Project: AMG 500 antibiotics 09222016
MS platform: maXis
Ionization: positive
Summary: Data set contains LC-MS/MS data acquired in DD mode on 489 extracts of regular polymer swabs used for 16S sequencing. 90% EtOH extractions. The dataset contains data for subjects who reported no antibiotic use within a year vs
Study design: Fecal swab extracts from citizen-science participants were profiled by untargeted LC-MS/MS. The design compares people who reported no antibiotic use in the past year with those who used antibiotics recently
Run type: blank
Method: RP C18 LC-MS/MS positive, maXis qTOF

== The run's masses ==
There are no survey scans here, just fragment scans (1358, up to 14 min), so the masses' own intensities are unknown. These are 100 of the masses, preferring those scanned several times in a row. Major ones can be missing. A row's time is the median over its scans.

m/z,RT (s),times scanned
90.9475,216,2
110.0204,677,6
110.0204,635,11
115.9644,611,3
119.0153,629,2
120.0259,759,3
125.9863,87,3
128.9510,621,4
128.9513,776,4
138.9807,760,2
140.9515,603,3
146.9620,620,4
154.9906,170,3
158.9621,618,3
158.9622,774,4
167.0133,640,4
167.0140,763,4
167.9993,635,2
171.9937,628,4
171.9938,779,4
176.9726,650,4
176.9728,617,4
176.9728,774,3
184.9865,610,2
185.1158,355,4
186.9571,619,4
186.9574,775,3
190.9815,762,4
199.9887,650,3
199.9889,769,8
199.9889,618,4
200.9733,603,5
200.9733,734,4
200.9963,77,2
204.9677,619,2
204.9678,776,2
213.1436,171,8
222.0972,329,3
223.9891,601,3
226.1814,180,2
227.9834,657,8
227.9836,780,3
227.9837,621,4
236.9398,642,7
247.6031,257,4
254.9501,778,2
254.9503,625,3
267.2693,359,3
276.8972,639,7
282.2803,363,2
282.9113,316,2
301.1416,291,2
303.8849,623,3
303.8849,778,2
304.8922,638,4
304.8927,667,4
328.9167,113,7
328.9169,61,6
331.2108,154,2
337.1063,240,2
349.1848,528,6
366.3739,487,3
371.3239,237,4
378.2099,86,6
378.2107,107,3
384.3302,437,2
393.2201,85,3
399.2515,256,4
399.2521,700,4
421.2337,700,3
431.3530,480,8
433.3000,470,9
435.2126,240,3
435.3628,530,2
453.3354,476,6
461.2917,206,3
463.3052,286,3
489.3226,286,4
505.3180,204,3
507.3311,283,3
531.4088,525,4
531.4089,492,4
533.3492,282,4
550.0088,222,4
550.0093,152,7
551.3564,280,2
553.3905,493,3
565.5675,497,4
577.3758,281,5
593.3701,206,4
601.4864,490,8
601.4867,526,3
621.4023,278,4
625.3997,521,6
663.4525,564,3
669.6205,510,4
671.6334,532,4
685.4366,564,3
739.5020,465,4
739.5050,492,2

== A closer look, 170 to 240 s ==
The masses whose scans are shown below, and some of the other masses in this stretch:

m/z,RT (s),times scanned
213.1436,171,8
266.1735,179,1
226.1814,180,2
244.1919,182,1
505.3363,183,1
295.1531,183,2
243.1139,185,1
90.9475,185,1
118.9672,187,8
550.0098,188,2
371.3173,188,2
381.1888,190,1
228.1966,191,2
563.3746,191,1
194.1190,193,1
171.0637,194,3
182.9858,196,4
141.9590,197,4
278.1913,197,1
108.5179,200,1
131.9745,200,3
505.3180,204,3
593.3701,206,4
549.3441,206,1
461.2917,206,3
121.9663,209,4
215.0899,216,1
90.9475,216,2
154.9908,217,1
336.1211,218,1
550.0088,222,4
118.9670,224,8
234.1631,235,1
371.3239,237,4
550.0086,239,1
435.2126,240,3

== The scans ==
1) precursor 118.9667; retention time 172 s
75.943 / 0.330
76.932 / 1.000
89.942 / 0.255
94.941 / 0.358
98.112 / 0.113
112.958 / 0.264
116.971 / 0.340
Likely inorganic or metal-containing ion. Confidence 0.80.

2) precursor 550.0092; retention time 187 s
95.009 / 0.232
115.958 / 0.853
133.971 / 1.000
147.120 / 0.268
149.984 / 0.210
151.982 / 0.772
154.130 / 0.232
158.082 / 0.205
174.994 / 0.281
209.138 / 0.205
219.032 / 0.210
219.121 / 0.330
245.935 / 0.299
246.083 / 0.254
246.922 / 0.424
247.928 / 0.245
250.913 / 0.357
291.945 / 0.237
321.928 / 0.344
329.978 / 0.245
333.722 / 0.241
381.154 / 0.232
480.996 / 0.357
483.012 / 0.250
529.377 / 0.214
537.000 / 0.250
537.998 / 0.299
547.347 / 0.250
Unassigned.

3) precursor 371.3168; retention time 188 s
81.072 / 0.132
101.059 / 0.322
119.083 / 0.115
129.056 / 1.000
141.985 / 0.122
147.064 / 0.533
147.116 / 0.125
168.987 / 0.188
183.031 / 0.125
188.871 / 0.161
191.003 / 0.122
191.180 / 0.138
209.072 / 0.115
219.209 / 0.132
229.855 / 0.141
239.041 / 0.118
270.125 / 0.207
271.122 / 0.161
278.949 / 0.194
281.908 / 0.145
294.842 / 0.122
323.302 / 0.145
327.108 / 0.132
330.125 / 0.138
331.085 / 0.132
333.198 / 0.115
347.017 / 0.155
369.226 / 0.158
Best ion formula, uncertain: C22H43O4+. Much of the strong signal is not assigned to this ion.

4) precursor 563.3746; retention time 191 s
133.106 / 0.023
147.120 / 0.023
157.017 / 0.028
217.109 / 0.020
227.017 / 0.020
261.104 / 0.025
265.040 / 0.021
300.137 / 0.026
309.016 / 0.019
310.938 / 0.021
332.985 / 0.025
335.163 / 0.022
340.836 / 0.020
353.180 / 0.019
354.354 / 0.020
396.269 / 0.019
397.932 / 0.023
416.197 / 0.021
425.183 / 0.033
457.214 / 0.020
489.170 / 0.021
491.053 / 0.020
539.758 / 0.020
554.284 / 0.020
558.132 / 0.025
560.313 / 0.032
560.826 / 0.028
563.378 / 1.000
Best ion formula, uncertain: C27H56NaO10+. Another ion of the same compound would help confirm this.

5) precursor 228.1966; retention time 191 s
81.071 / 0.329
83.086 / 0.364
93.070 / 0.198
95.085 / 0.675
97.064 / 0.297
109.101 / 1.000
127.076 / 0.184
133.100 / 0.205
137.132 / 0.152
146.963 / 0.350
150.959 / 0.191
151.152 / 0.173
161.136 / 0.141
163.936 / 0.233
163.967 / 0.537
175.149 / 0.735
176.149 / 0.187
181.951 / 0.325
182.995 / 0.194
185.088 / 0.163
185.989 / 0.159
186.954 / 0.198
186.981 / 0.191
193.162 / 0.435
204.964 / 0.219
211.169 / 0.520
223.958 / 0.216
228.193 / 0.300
Composition C13H26NO2+; not identified further.

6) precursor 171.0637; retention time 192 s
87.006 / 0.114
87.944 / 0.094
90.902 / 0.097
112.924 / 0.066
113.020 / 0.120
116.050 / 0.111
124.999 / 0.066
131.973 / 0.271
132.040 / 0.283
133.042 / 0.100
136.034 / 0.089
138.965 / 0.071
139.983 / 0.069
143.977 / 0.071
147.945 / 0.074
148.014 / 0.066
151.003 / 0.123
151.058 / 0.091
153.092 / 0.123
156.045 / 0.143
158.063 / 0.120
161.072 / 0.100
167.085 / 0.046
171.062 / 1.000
Mass differences fit HF to 151.058.

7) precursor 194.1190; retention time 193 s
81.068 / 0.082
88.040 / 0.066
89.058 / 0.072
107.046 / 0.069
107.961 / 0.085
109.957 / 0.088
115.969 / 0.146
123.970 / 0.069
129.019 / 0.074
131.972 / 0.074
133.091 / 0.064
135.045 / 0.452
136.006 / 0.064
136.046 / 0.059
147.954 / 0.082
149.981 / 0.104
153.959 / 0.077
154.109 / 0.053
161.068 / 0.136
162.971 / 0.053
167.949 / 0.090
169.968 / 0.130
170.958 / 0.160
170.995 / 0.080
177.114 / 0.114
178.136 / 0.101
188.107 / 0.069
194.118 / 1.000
Composition C11H16NO2+; not identified further. This scan alone may not settle the call.

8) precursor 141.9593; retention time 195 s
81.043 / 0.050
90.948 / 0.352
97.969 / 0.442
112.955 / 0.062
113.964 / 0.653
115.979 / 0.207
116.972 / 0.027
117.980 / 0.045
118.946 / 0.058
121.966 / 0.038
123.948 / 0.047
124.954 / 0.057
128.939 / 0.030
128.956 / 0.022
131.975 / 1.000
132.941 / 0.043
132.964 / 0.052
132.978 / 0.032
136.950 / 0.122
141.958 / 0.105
Likely inorganic or metal-containing ion. Confidence 0.80.

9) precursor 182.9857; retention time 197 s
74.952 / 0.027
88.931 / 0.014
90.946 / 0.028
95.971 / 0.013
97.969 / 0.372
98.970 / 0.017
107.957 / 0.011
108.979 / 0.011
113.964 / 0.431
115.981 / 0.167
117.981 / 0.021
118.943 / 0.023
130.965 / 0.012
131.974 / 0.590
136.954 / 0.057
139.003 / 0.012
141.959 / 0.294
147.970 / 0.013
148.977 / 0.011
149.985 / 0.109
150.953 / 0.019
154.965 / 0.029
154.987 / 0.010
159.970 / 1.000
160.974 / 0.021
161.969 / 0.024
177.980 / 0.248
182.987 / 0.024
Likely inorganic or metal-containing ion. Confidence 0.80.

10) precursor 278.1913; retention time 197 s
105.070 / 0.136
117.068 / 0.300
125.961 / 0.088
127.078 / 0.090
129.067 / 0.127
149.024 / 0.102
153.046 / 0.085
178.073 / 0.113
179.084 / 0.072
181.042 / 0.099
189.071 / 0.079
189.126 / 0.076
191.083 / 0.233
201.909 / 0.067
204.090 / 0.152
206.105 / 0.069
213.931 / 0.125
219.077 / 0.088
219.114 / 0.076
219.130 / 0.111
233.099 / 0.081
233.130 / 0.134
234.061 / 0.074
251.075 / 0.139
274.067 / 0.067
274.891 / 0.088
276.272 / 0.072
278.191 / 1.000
Best ion formula, uncertain: C20H24N+.

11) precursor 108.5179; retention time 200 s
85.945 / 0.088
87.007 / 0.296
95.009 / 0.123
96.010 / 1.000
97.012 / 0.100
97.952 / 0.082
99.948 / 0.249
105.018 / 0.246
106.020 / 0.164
Unknown.

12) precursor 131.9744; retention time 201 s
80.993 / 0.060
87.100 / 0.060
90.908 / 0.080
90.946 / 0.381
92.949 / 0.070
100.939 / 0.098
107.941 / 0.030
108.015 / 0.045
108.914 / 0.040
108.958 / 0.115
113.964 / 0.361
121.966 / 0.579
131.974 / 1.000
Probably not a sample metabolite as such: iron adduct ion, FeC2H6NO2+. Confidence 0.97.

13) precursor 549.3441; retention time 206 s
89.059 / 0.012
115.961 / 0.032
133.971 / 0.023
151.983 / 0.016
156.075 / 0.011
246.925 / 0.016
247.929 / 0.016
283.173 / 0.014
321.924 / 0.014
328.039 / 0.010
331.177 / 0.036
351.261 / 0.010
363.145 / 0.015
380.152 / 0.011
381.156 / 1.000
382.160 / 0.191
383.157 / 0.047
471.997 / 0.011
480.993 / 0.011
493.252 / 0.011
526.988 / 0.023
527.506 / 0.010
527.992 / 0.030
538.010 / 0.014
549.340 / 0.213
Tentative formulas, best first: C31H49O8+, score 0.14.

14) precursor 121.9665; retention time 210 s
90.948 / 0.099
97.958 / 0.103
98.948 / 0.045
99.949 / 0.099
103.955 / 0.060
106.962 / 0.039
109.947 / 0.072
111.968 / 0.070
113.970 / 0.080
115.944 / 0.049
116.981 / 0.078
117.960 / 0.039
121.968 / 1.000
Likely inorganic or metal-containing ion. This scan alone may not settle the call. Confidence 0.78.

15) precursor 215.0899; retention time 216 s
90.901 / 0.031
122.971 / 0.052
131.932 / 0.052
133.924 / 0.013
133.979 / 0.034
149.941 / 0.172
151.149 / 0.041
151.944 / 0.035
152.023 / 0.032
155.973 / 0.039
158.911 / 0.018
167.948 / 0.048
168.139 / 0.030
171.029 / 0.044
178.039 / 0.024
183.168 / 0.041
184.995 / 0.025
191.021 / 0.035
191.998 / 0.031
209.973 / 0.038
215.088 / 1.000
Unassigned.

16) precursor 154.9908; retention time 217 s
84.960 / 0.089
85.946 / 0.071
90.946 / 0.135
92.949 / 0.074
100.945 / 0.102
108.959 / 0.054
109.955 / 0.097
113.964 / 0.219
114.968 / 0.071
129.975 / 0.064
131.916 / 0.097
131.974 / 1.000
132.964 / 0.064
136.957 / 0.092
Likely inorganic or metal-containing ion. Confidence 0.80.

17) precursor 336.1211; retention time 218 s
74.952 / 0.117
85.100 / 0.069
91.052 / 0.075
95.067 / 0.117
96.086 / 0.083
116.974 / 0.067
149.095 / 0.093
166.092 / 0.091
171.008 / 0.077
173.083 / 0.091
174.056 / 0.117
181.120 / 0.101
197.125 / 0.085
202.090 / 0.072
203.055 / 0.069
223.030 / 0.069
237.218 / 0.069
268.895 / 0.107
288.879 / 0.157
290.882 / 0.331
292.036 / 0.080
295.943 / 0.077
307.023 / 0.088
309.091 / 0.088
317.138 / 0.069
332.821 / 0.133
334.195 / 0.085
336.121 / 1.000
Composition C18H19NNaO4+; not identified further. Another ion of the same compound would help confirm this.

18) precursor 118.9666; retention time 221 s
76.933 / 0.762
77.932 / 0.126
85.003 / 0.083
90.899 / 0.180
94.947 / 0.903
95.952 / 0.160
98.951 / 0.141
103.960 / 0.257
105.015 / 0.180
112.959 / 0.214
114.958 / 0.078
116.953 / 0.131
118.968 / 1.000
Likely inorganic or metal-containing ion. Confidence 0.80.

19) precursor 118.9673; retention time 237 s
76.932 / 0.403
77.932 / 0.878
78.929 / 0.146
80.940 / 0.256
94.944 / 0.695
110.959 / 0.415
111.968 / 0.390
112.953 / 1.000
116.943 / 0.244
Likely inorganic or metal-containing ion. This scan alone may not settle the call. Confidence 0.78.

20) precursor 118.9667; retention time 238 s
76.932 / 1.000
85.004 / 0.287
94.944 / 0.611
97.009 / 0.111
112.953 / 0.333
Likely inorganic or metal-containing ion. Confidence 0.80.

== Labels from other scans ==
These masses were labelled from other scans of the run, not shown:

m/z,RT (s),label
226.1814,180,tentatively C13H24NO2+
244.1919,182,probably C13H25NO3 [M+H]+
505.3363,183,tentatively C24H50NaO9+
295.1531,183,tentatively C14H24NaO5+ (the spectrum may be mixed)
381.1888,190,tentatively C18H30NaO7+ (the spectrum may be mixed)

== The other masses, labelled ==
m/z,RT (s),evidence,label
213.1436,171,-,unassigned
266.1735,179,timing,probably [M+Na]+ of the molecule that gives 244.1919 (C13H25NO3)
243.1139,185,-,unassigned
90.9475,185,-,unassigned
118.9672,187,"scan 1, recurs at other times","probably an inorganic or metal-containing ion (perhaps background, or a peak's tail)"
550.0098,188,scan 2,unassigned
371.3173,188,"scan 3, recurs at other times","tentatively C22H43O4+ (the spectrum may be mixed) (perhaps background, or a peak's tail)"
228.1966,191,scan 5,probably C13H26NO2+
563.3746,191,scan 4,tentatively C27H56NaO10+
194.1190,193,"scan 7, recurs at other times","probably C11H16NO2+ (perhaps background, or a peak's tail)"
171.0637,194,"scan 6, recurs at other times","unassigned (perhaps background, or a peak's tail)"
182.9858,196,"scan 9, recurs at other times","probably an inorganic or metal-containing ion (perhaps background, or a peak's tail)"
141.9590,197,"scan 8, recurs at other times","probably an inorganic or metal-containing ion (perhaps background, or a peak's tail)"
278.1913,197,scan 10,tentatively C20H24N+
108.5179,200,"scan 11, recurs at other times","unassigned (perhaps background, or a peak's tail)"
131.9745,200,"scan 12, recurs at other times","probably an iron adduct ion (perhaps background, or a peak's tail)"
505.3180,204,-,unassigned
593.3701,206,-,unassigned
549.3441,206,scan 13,unassigned
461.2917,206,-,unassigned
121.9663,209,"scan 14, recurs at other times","probably an inorganic or metal-containing ion (perhaps background, or a peak's tail)"
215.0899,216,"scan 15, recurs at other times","unassigned (perhaps background, or a peak's tail)"
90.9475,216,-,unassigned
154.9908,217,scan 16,probably an inorganic or metal-containing ion
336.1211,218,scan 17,probably C18H19NNaO4+
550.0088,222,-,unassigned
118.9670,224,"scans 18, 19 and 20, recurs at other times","probably an inorganic or metal-containing ion (perhaps background, or a peak's tail)"
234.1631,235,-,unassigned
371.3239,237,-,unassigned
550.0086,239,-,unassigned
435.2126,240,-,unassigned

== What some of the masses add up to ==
- At 182 s, 2 masses probably come from one molecule, C13H25NO3: 244.1919 [M+H]+ and 266.1735 [M+Na]+.